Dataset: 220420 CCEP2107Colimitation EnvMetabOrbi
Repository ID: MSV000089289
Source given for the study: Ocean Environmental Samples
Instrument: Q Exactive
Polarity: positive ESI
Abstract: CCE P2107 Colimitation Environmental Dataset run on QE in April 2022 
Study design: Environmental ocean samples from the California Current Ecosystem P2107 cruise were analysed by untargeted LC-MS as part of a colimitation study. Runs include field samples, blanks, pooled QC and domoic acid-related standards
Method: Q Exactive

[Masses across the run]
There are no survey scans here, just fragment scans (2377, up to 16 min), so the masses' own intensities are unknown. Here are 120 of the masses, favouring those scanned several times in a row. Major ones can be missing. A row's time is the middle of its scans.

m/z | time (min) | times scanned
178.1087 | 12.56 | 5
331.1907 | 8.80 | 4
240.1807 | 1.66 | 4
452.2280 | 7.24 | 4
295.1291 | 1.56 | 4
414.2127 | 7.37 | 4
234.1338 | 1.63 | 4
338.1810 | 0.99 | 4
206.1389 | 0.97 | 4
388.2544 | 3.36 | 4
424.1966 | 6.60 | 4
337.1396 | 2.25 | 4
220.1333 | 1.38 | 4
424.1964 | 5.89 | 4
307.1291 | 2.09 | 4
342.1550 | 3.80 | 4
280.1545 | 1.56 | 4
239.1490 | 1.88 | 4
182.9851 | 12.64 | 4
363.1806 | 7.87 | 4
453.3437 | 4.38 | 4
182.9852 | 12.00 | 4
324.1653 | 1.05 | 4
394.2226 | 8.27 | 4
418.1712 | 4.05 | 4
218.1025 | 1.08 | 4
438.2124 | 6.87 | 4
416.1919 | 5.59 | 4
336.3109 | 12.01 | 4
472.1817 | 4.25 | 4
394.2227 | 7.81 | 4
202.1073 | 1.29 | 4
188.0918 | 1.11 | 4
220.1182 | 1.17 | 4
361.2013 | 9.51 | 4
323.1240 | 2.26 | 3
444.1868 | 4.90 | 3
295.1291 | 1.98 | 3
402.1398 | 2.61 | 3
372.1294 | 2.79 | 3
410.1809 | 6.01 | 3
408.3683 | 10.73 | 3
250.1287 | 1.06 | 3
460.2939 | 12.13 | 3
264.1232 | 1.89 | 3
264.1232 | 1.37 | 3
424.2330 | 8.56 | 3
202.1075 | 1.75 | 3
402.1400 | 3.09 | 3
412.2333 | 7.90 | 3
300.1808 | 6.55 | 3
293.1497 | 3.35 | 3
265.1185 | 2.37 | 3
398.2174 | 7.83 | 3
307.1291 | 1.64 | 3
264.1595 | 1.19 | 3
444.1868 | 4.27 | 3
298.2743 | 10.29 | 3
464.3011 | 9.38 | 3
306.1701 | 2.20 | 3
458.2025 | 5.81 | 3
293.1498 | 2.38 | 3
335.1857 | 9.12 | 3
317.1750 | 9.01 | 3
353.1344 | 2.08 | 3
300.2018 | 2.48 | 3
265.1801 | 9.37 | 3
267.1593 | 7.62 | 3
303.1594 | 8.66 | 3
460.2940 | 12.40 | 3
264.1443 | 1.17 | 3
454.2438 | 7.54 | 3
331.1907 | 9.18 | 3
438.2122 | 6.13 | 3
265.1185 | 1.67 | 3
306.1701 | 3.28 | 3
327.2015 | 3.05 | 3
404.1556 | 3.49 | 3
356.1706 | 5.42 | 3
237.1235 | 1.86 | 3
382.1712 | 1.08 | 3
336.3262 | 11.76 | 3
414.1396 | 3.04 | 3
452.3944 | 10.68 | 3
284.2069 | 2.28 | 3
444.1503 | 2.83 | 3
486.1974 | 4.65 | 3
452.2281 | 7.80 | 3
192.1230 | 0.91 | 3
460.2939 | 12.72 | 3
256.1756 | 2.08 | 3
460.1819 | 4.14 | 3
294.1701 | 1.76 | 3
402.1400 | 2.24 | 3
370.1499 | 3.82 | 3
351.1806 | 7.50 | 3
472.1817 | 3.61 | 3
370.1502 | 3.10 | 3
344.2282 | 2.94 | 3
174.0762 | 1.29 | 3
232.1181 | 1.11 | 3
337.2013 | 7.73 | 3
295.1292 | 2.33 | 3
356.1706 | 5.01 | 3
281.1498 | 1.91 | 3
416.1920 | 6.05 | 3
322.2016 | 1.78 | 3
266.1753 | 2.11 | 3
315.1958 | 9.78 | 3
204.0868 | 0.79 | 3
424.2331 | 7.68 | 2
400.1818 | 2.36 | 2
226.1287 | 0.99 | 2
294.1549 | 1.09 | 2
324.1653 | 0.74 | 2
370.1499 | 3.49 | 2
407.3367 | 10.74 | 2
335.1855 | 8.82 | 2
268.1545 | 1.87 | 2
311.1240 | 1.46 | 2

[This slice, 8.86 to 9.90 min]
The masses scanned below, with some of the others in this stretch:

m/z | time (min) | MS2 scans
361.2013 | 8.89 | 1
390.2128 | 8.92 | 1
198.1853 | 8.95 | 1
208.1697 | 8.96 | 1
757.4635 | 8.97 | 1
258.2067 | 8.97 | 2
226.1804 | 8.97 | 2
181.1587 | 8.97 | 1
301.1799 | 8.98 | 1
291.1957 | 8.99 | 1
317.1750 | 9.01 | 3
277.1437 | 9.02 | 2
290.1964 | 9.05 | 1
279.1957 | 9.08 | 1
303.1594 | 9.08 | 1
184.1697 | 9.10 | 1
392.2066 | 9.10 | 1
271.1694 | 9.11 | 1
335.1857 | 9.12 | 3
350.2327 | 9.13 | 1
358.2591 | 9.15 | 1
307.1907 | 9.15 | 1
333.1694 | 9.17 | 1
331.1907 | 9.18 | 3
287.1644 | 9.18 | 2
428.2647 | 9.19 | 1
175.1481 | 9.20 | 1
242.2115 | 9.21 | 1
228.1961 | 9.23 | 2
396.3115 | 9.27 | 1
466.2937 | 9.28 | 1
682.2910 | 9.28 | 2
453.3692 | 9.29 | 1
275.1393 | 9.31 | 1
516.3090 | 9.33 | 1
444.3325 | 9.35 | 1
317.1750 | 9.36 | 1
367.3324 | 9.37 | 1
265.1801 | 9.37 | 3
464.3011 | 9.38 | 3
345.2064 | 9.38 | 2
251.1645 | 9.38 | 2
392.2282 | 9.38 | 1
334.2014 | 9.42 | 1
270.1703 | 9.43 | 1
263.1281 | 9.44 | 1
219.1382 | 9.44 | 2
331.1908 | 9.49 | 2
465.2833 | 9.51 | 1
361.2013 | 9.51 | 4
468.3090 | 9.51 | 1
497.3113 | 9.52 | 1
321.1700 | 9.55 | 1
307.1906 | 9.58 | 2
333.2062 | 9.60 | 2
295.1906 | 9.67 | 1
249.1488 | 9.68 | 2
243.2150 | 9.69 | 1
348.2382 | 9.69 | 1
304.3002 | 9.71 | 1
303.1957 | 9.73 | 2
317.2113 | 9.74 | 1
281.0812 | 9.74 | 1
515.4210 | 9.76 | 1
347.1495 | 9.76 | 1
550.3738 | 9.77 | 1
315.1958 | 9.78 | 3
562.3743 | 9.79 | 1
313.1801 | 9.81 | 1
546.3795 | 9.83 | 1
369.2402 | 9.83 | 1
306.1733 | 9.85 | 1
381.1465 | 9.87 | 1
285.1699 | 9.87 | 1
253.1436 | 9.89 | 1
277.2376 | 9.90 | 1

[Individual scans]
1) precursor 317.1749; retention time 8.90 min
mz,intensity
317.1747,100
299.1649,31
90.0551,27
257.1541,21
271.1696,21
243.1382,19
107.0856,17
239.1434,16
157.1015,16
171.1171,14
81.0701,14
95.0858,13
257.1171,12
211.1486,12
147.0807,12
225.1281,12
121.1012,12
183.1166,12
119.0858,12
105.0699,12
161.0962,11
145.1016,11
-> Likely formula C19H24O4 ([M+H]+, ion C19H25O4+).
Fragment ions:
m/z 317.1747 precursor
m/z 299.1649 C19H23O3+
m/z 271.1696 C18H23O2+
m/z 257.1541 C17H21O2+
m/z 257.1171 C16H17O3+
m/z 243.1382 C16H19O2+
m/z 239.1434 C17H19O+
m/z 225.1281 C16H17O+
m/z 211.1486 C16H19+
m/z 183.1166 C14H15+
m/z 171.1171 C13H15+
m/z 161.0962 C11H13O+
m/z 157.1015 C12H13+
m/z 147.0807 C10H11O+
m/z 145.1016 C11H13+
m/z 121.1012 C9H13+
m/z 119.0858 C9H11+
m/z 107.0856 C8H11+
m/z 105.0699 C8H9+
m/z 95.0858 C7H11+
m/z 81.0701 C6H9+

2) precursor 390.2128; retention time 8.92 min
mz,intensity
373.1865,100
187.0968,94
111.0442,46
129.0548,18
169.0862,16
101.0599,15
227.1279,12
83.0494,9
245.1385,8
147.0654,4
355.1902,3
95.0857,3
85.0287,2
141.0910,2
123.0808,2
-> Composition C18H32NO8+; not identified further. Class: Carboxylic acids and derivatives.
Fragment ions:
m/z 373.1865 C18H29O8+
m/z 245.1385 C12H21O5+
m/z 227.1279 C12H19O4+
m/z 187.0968 C9H15O4+
m/z 169.0862 C9H13O3+
m/z 129.0548 C6H9O3+
m/z 111.0442 C6H7O2+
m/z 101.0599 C5H9O2+
m/z 83.0494 C5H7O+

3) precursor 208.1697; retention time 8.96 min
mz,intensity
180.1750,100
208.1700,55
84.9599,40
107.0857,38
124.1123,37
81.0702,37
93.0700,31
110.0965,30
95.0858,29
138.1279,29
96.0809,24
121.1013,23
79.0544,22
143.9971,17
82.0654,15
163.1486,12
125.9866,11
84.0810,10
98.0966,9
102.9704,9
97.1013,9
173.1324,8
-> Best ion formula, uncertain: C13H22NO+.
Fragment ions:
m/z 208.1700 precursor
m/z 180.1750 C12H22N+
m/z 173.1324 C13H17+
m/z 163.1486 C12H19+
m/z 138.1279 C9H16N+
m/z 124.1123 C8H14N+
m/z 121.1013 C9H13+
m/z 110.0965 C7H12N+
m/z 107.0857 C8H11+
m/z 98.0966 C6H12N+
m/z 97.1013 C7H13+
m/z 96.0809 C6H10N+
m/z 95.0858 C7H11+
m/z 93.0700 C7H9+
m/z 84.0810 C5H10N+
m/z 82.0654 C5H8N+
m/z 81.0702 C6H9+
m/z 79.0544 C6H7+

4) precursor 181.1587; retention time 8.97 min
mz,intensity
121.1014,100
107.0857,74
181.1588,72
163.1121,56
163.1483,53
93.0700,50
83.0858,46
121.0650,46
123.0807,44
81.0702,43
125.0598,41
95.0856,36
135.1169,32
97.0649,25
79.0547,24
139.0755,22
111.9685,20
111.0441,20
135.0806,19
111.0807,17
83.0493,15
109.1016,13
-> Composition C12H21O+; not identified further.
Fragment ions:
m/z 181.1588 precursor
m/z 163.1483 C12H19+
m/z 135.1169 C10H15+
m/z 123.0807 C8H11O+
m/z 121.1014 C9H13+
m/z 111.0807 C7H11O+
m/z 109.1016 C8H13+
m/z 107.0857 C8H11+
m/z 97.0649 C6H9O+
m/z 95.0856 C7H11+
m/z 93.0700 C7H9+
m/z 83.0858 C6H11+
m/z 83.0493 C5H7O+
m/z 81.0702 C6H9+
m/z 79.0547 C6H7+

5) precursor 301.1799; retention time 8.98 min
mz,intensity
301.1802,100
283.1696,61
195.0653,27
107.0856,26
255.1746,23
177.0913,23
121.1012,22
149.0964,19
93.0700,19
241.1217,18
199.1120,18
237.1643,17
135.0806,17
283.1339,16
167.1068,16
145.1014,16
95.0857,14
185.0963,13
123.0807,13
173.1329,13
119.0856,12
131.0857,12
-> Composition C19H25O3+; not identified further.
Fragment ions:
m/z 301.1802 precursor
m/z 283.1696 C19H23O2+
m/z 255.1746 C18H23O+
m/z 241.1217 C16H17O2+
m/z 237.1643 C18H21+
m/z 199.1120 C14H15O+
m/z 185.0963 C13H13O+
m/z 177.0913 C11H13O2+
m/z 173.1329 C13H17+
m/z 167.1068 C10H15O2+
m/z 149.0964 C10H13O+
m/z 145.1014 C11H13+
m/z 135.0806 C9H11O+
m/z 131.0857 C10H11+
m/z 123.0807 C8H11O+
m/z 121.1012 C9H13+
m/z 119.0856 C9H11+
m/z 107.0856 C8H11+
m/z 95.0857 C7H11+
m/z 93.0700 C7H9+

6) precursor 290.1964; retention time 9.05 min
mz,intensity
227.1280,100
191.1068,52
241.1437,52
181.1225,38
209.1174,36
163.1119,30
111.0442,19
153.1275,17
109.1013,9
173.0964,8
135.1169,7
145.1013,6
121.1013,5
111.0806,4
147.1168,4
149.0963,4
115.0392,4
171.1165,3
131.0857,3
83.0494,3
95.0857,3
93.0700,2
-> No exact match. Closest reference: 4-Oxododecanedioic acid, O=C(O)CCCCCCCC(=O)CCC(=O)O ([M+NH4]+ 262.1649), shifted by +28.0313 (+C2H4). (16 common, 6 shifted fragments) That gives C14H24O5 ([M+NH4]+). The scaffold is a hypothesis.
Fragment ions:
m/z 227.1280 C12H19O4+
m/z 209.1174 C12H17O3+
m/z 191.1068 C12H15O2+
m/z 181.1225 C11H17O2+
m/z 173.0964 C12H13O+
m/z 163.1119 C11H15O+
m/z 153.1275 C10H17O+
m/z 149.0963 C10H13O+
m/z 147.1168 C11H15+
m/z 145.1013 C11H13+
m/z 135.1169 C10H15+
m/z 121.1013 C9H13+
m/z 111.0806 C7H11O+
m/z 111.0442 C6H7O2+
m/z 109.1013 C8H13+
m/z 95.0857 C7H11+
m/z 93.0700 C7H9+
m/z 83.0494 C5H7O+

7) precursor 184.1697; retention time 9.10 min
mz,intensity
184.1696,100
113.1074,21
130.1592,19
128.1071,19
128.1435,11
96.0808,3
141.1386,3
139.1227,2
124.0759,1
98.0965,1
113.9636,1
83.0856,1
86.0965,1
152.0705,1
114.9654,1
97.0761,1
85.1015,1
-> Likely formula C11H21NO ([M+H]+, ion C11H22NO+).
Fragment ions:
m/z 184.1696 precursor
m/z 130.1592 C8H20N+
m/z 128.1435 C8H18N+
m/z 128.1071 C7H14NO+
m/z 98.0965 C6H12N+
m/z 96.0808 C6H10N+
Candidates for C11H21NO [M+H]+, with the chance of each:
N,N-dibutylprop-2-enamide, C=CC(=O)N(CCCC)CCCC (13%)
none of these (87%)

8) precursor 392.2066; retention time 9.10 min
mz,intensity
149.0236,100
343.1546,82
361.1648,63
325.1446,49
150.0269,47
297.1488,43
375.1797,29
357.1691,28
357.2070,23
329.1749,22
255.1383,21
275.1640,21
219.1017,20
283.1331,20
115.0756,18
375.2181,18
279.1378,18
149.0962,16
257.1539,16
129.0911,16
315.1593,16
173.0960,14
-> Likely formula C21H26O6 ([M+NH4]+, ion C21H30NO6+).
Fragment ions:
m/z 375.1797 C21H27O6+
m/z 361.1648 C20H25O6+
m/z 357.1691 C21H25O5+
m/z 343.1546 C20H23O5+
m/z 329.1749 C20H25O4+
m/z 325.1446 C20H21O4+
m/z 315.1593 C19H23O4+
m/z 297.1488 C19H21O3+
m/z 283.1331 C18H19O3+
m/z 279.1378 C19H19O2+
m/z 275.1640 C17H23O3+
m/z 257.1539 C17H21O2+
m/z 255.1383 C17H19O2+
m/z 219.1017 C13H15O3+
m/z 173.0960 C12H13O+
m/z 149.0962 C10H13O+
m/z 149.0236 C8H5O3+
m/z 129.0911 C7H13O2+
m/z 115.0756 C6H11O2+

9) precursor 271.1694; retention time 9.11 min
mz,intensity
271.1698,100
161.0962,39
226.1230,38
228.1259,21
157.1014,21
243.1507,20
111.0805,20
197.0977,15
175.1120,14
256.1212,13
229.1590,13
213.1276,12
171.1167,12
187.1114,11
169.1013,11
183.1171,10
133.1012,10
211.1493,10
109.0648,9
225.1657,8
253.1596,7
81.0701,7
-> Composition C18H23O2+; not identified further.
Fragment ions:
m/z 271.1698 precursor
m/z 253.1596 C18H21O+
m/z 229.1590 C16H21O+
m/z 213.1276 C15H17O+
m/z 211.1493 C16H19+
m/z 187.1114 C13H15O+
m/z 183.1171 C14H15+
m/z 175.1120 C12H15O+
m/z 171.1167 C13H15+
m/z 169.1013 C13H13+
m/z 161.0962 C11H13O+
m/z 157.1014 C12H13+
m/z 133.1012 C10H13+
m/z 111.0805 C7H11O+
m/z 109.0648 C7H9O+
m/z 81.0701 C6H9+

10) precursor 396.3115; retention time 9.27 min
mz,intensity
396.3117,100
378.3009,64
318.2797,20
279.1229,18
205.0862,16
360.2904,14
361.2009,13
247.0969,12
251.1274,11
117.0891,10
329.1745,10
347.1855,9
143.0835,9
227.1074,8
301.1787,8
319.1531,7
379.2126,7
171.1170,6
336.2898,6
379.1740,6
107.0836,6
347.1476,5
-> Composition C23H42NO4+; not identified further.

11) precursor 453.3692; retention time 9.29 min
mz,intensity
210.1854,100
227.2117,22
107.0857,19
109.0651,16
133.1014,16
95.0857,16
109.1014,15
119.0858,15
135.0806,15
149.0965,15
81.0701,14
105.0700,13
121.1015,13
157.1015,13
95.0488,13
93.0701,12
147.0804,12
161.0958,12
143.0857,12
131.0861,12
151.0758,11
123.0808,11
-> Best ion formula, uncertain: C26H49N2O4+. This scan alone may not settle the call.
Fragment ions:
m/z 227.2117 C13H27N2O+
m/z 210.1854 C13H24NO+
m/z 161.0958 C11H13O+
m/z 157.1015 C12H13+
m/z 151.0758 C9H11O2+
m/z 149.0965 C10H13O+
m/z 147.0804 C10H11O+
m/z 143.0857 C11H11+
m/z 135.0806 C9H11O+
m/z 133.1014 C10H13+
m/z 131.0861 C10H11+
m/z 123.0808 C8H11O+
m/z 121.1015 C9H13+
m/z 119.0858 C9H11+
m/z 109.1014 C8H13+
m/z 109.0651 C7H9O+
m/z 107.0857 C8H11+
m/z 105.0700 C8H9+
m/z 95.0857 C7H11+
m/z 95.0488 C6H7O+
m/z 93.0701 C7H9+
m/z 81.0701 C6H9+

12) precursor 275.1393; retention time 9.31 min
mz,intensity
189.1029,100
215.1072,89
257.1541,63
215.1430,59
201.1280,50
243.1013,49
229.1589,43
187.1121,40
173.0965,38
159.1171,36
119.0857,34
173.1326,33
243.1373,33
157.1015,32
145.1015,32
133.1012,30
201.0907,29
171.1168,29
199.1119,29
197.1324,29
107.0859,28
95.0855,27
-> Small ions: 173.1326 C13H17+, 171.1168 C13H15+, 159.1171 C12H15+, 157.1015 C12H13+, 145.1015 C11H13+, 133.1012 C10H13+, 119.0857 C9H11+, 107.0859 C8H11+, 95.0855 C7H11+. No formula scored well. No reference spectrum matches.

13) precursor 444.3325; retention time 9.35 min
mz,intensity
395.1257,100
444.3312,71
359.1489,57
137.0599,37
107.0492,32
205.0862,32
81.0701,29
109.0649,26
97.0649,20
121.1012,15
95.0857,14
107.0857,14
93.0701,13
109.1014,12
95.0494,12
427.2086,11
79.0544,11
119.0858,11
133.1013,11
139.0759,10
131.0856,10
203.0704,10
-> Composition C24H46NO6+; not identified further. This scan alone may not settle the call.
Fragment ions:
m/z 444.3312 precursor
m/z 205.0862 C12H13O3+
m/z 203.0704 C12H11O3+
m/z 139.0759 C8H11O2+
m/z 137.0599 C8H9O2+
m/z 133.1013 C10H13+
m/z 131.0856 C10H11+
m/z 121.1012 C9H13+
m/z 119.0858 C9H11+
m/z 109.1014 C8H13+
m/z 109.0649 C7H9O+
m/z 107.0857 C8H11+
m/z 107.0492 C7H7O+
m/z 97.0649 C6H9O+
m/z 95.0857 C7H11+
m/z 95.0494 C6H7O+
m/z 93.0701 C7H9+
m/z 81.0701 C6H9+
m/z 79.0544 C6H7+

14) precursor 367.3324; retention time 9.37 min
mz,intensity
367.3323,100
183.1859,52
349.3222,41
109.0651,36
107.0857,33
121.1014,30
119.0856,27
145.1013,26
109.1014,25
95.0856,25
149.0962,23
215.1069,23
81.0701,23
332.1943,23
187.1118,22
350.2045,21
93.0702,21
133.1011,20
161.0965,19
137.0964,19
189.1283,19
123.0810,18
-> Composition C22H43N2O2+; not identified further. This scan alone may not settle the call.
Fragment ions:
m/z 367.3323 precursor
m/z 349.3222 C22H41N2O+
m/z 189.1283 C13H17O+
m/z 187.1118 C13H15O+
m/z 183.1859 C11H23N2+
m/z 161.0965 C11H13O+
m/z 149.0962 C10H13O+
m/z 145.1013 C11H13+
m/z 137.0964 C9H13O+
m/z 133.1011 C10H13+
m/z 123.0810 C8H11O+
m/z 121.1014 C9H13+
m/z 119.0856 C9H11+
m/z 109.1014 C8H13+
m/z 109.0651 C7H9O+
m/z 107.0857 C8H11+
m/z 95.0856 C7H11+
m/z 93.0702 C7H9+
m/z 81.0701 C6H9+

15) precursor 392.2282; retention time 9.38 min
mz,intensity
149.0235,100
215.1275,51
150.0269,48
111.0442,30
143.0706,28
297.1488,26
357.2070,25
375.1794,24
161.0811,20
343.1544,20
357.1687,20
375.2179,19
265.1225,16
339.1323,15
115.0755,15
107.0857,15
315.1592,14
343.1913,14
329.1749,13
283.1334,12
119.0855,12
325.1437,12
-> Likely formula C18H30O8 ([M+NH4]+, ion C18H34NO8+). This scan alone may not settle the call.
Fragment ions:
m/z 215.1275 C11H19O4+
m/z 161.0811 C7H13O4+
m/z 149.0235 C8H5O3+
m/z 143.0706 C7H11O3+
m/z 119.0855 C9H11+
m/z 115.0755 C6H11O2+
m/z 111.0442 C6H7O2+
m/z 107.0857 C8H11+
Candidates for C18H30O8 [M+NH4]+, with the chance of each:
COC(=O)CCCCC(=O)OCCCCOC(=O)CCCCC(=O)OC (21%)
none of these (79%)

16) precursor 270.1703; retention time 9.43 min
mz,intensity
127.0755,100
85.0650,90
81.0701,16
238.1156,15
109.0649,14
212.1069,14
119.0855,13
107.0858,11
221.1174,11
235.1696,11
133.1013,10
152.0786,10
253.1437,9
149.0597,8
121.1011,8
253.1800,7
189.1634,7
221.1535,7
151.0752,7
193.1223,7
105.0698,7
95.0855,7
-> Candidate ion formulas, none certain: C14H24NO4+, score 0.75. If C14H24NO4+: assigned product ions: 253.1437 C14H21O4+, 221.1174 C13H17O3+, 193.1223 C12H17O2+, 151.0752 C9H11O2+, 133.1013 C10H13+, 127.0755 C7H11O2+, 121.1011 C9H13+, 119.0855 C9H11+, 109.0649 C7H9O+, 107.0858 C8H11+, 105.0698 C8H9+, 95.0855 C7H11+, 85.0650 C5H9O+, 81.0701 C6H9+. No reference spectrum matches.

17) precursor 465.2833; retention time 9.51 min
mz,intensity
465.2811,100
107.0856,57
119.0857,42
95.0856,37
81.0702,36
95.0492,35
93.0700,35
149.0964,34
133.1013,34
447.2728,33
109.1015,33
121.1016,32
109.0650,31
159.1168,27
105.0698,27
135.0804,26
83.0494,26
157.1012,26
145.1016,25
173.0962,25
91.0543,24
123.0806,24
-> Likely formula C24H42O7 ([M+Na]+, ion C24H42NaO7+). This scan alone may not settle the call.
Fragment ions:
m/z 465.2811 precursor
m/z 447.2728 C24H40NaO6+
m/z 173.0962 C12H13O+
m/z 159.1168 C12H15+
m/z 157.1012 C12H13+
m/z 149.0964 C10H13O+
m/z 145.1016 C11H13+
m/z 135.0804 C9H11O+
m/z 133.1013 C10H13+
m/z 123.0806 C8H11O+
m/z 121.1016 C9H13+
m/z 119.0857 C9H11+
m/z 109.1015 C8H13+
m/z 109.0650 C7H9O+
m/z 107.0856 C8H11+
m/z 105.0698 C8H9+
m/z 95.0856 C7H11+
m/z 95.0492 C6H7O+
m/z 93.0700 C7H9+
m/z 91.0543 C7H7+
m/z 83.0494 C5H7O+
m/z 81.0702 C6H9+

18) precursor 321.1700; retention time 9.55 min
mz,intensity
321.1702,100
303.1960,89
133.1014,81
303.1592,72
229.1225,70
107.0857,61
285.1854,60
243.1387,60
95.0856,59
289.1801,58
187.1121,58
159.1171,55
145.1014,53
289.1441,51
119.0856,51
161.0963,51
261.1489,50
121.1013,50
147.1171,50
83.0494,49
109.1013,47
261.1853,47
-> Composition C18H25O5+; not identified further.
Fragment ions:
m/z 321.1702 precursor
m/z 303.1592 C18H23O4+
m/z 289.1441 C17H21O4+
m/z 261.1489 C16H21O3+
m/z 243.1387 C16H19O2+
m/z 229.1225 C15H17O2+
m/z 187.1121 C13H15O+
m/z 161.0963 C11H13O+
m/z 159.1171 C12H15+
m/z 147.1171 C11H15+
m/z 145.1014 C11H13+
m/z 133.1014 C10H13+
m/z 121.1013 C9H13+
m/z 119.0856 C9H11+
m/z 109.1013 C8H13+
m/z 107.0857 C8H11+
m/z 95.0856 C7H11+
m/z 83.0494 C5H7O+

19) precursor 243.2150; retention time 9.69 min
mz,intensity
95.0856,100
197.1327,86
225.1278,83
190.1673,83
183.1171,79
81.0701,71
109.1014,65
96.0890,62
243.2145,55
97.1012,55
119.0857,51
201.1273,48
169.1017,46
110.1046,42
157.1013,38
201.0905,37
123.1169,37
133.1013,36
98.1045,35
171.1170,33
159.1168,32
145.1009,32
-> Composition C14H28NO2+; not identified further. What was isolated is the M+1 isotope of that ion.

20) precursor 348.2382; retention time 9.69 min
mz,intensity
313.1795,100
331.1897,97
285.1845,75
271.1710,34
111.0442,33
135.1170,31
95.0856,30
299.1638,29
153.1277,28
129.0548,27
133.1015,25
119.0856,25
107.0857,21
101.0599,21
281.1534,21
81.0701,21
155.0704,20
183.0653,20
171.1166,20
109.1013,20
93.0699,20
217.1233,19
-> Likely formula C17H30O6 ([M+NH4]+, ion C17H34NO6+).
Fragment ions:
m/z 217.1233 C14H17O2+
m/z 183.0653 C9H11O4+
m/z 171.1166 C13H15+
m/z 155.0704 C8H11O3+
m/z 153.1277 C10H17O+
m/z 135.1170 C10H15+
m/z 133.1015 C10H13+
m/z 129.0548 C6H9O3+
m/z 119.0856 C9H11+
m/z 111.0442 C6H7O2+
m/z 109.1013 C8H13+
m/z 107.0857 C8H11+
m/z 101.0599 C5H9O2+
m/z 95.0856 C7H11+
m/z 93.0699 C7H9+
m/z 81.0701 C6H9+

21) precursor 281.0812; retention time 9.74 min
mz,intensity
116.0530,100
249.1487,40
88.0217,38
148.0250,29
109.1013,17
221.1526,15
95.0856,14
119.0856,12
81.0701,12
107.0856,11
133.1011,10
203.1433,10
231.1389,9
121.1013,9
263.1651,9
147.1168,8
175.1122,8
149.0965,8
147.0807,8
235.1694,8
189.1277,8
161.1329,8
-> Likely formula C10H20N2OS3 ([M+H]+, ion C10H21N2OS3+). This scan alone may not settle the call.
Fragment ions:
m/z 149.0965 C10H13O+
m/z 148.0250 C5H10NS2+
m/z 147.0807 C10H11O+
m/z 133.1011 C10H13+
m/z 121.1013 C9H13+
m/z 119.0856 C9H11+
m/z 116.0530 C5H10NS+
m/z 109.1013 C8H13+
m/z 107.0856 C8H11+
m/z 95.0856 C7H11+
m/z 88.0217 C3H6NS+
m/z 81.0701 C6H9+
Candidates for C10H20N2OS3 [M+H]+, with the chance of each:
S-(diethylcarbamothioylsulfanyl) N,N-diethylcarbamothioate, CCN(CC)C(=O)SSC(=S)N(CC)CC (22%)
none of these (78%)

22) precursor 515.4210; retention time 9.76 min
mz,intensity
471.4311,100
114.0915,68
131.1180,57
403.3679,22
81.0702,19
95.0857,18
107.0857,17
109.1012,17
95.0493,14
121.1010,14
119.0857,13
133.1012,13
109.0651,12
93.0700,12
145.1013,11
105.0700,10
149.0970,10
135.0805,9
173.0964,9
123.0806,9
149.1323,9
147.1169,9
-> Likely formula C32H54N2O3 ([M+H]+, ion C32H55N2O3+).
Fragment ions:
m/z 471.4311 C31H55N2O+
m/z 403.3679 C26H47N2O+
m/z 173.0964 C12H13O+
m/z 149.1323 C11H17+
m/z 149.0970 C10H13O+
m/z 147.1169 C11H15+
m/z 145.1013 C11H13+
m/z 135.0805 C9H11O+
m/z 133.1012 C10H13+
m/z 131.1180 C6H15N2O+
m/z 123.0806 C8H11O+
m/z 121.1010 C9H13+
m/z 119.0857 C9H11+
m/z 114.0915 C6H12NO+
m/z 109.1012 C8H13+
m/z 109.0651 C7H9O+
m/z 107.0857 C8H11+
m/z 105.0700 C8H9+
m/z 95.0857 C7H11+
m/z 95.0493 C6H7O+
m/z 93.0700 C7H9+
m/z 81.0702 C6H9+

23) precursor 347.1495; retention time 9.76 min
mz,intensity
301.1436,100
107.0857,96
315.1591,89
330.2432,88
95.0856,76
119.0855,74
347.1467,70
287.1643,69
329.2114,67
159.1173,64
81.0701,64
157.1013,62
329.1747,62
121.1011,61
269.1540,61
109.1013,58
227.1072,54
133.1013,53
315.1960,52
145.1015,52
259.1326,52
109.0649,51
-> Likely formula C19H22O6 ([M+H]+, ion C19H23O6+).
Fragment ions:
m/z 347.1467 precursor
m/z 301.1436 C18H21O4+
m/z 269.1540 C18H21O2+
m/z 259.1326 C16H19O3+
m/z 227.1072 C15H15O2+
m/z 159.1173 C12H15+
m/z 157.1013 C12H13+
m/z 145.1015 C11H13+
m/z 133.1013 C10H13+
m/z 121.1011 C9H13+
m/z 119.0855 C9H11+
m/z 109.1013 C8H13+
m/z 109.0649 C7H9O+
m/z 107.0857 C8H11+
m/z 95.0856 C7H11+
m/z 81.0701 C6H9+

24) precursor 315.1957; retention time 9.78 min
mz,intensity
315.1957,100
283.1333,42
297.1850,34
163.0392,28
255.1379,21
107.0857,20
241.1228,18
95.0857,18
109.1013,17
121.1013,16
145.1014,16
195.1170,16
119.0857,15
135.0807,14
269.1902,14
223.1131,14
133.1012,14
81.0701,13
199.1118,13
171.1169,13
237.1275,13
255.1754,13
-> Composition C20H27O3+; not identified further.
Fragment ions:
m/z 315.1957 precursor
m/z 297.1850 C20H25O2+
m/z 269.1902 C19H25O+
m/z 255.1754 C18H23O+
m/z 255.1379 C17H19O2+
m/z 241.1228 C16H17O2+
m/z 237.1275 C17H17O+
m/z 199.1118 C14H15O+
m/z 195.1170 C15H15+
m/z 171.1169 C13H15+
m/z 163.0392 C9H7O3+
m/z 145.1014 C11H13+
m/z 135.0807 C9H11O+
m/z 133.1012 C10H13+
m/z 121.1013 C9H13+
m/z 119.0857 C9H11+
m/z 109.1013 C8H13+
m/z 107.0857 C8H11+
m/z 95.0857 C7H11+
m/z 81.0701 C6H9+

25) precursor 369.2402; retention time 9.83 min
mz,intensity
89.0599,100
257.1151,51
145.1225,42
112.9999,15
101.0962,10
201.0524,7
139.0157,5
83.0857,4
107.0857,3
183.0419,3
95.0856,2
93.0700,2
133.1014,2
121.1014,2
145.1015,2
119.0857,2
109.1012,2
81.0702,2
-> Small ions: 145.1225 C8H17O2+, 101.0962 C6H13O+, 89.0599 C4H9O2+. Possible markers: 89.0599 (polyethylene glycol unit). Candidate ion formulas, none certain: C17H38O6P+, score 0.31; C22H34NaO3+, score 0.27. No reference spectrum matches.

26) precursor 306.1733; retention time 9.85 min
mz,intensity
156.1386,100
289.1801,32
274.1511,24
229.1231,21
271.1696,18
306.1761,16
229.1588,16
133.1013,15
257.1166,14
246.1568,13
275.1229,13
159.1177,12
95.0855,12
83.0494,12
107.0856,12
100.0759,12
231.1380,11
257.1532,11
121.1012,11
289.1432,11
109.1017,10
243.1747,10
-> Small ions: 156.1386 C9H18NO+, 133.1013 C10H13+, 121.1012 C9H13+, 109.1017 C8H13+, 107.0856 C8H11+, 100.0759 C5H10NO+, 95.0855 C7H11+, 83.0494 C5H7O+. No formula scored well. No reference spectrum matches.

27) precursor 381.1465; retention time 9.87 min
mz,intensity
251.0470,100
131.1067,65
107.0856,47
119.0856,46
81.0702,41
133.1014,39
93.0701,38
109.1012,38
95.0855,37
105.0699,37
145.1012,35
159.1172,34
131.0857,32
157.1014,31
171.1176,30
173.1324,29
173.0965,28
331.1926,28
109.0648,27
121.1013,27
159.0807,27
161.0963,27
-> Small ions: 173.1324 C13H17+, 171.1176 C13H15+, 159.1172 C12H15+, 157.1014 C12H13+, 145.1012 C11H13+, 133.1014 C10H13+, 131.1067 C7H15O2+, 131.0857 C10H11+, 121.1013 C9H13+, 119.0856 C9H11+, 109.1012 C8H13+, 109.0648 C7H9O+, 107.0856 C8H11+, 105.0699 C8H9+, 95.0855 C7H11+, 93.0701 C7H9+, 81.0702 C6H9+. Candidate ion formulas, none certain: C19H26O6P+, score 0.22. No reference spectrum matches.

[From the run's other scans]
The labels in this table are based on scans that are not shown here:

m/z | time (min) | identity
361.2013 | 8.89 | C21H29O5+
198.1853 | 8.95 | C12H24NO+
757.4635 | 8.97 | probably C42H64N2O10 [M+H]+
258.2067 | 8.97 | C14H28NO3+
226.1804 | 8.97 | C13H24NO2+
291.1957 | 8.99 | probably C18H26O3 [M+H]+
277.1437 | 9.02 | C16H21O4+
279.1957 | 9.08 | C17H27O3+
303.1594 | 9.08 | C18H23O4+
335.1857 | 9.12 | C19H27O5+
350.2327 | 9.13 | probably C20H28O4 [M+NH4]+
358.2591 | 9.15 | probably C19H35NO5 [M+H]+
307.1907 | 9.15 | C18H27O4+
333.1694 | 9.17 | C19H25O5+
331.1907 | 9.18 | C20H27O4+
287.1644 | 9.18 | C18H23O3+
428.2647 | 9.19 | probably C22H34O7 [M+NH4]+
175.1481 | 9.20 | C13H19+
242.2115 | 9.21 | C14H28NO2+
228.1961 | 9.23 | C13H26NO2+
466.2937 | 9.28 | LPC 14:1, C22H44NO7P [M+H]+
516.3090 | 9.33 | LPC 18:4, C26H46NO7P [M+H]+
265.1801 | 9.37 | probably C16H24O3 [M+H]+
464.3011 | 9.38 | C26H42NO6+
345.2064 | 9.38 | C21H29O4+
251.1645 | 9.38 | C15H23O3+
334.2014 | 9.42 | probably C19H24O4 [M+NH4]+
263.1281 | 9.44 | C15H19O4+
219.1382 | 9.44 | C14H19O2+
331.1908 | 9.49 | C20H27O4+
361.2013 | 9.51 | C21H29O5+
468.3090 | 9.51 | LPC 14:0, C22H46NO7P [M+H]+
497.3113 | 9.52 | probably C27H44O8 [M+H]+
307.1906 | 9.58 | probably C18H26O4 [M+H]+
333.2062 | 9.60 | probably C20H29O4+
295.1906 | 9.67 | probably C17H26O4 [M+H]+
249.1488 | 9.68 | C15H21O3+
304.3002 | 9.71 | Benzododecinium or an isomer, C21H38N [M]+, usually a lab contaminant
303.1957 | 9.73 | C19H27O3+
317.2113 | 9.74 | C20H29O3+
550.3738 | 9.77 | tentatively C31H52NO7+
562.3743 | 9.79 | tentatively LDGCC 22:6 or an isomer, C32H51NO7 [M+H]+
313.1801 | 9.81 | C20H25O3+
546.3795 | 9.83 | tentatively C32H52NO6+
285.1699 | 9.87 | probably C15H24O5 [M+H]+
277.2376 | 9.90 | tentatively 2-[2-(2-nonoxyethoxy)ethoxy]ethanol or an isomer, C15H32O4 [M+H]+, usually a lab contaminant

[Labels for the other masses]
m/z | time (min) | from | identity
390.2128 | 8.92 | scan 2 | C18H32NO8+
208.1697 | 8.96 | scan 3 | tentatively C13H22NO+
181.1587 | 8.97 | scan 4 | C12H21O+
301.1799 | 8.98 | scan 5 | C19H25O3+
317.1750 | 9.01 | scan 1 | probably C19H24O4 [M+H]+
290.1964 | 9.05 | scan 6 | probably C14H24O5 [M+NH4]+
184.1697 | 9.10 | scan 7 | probably C11H21NO [M+H]+
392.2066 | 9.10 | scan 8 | probably C21H26O6 [M+NH4]+
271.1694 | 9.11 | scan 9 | C18H23O2+
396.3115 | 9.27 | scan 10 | probably C23H42NO4+
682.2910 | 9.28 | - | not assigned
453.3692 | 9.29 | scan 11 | tentatively C26H49N2O4+
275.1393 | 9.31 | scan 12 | not assigned
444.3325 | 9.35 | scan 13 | probably C24H46NO6+
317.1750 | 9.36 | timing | probably [M+H]+ of the molecule that gives 334.2014 (C19H24O4)
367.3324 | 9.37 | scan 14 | probably C22H43N2O2+
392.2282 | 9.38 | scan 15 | probably C18H30O8 [M+NH4]+
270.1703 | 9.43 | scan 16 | not assigned
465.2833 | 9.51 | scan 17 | probably C24H42O7 [M+Na]+
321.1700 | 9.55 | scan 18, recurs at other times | C18H25O5+ (perhaps background, or a peak's tail)
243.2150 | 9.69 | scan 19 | perhaps an isotope peak of C14H28NO2+
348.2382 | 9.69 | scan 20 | probably C17H30O6 [M+NH4]+
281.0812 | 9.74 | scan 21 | probably C10H20N2OS3 [M+H]+
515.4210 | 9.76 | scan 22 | probably C32H54N2O3 [M+H]+
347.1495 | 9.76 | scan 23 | probably C19H22O6 [M+H]+
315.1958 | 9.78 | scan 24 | C20H27O3+
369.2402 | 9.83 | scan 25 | not assigned
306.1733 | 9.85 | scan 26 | not assigned
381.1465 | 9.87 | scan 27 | not assigned
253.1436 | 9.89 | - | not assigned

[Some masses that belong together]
- At 9.42 min, 2 masses probably come from one molecule, C19H24O4: 334.2014 [M+NH4]+ and 317.1750 [M+H]+.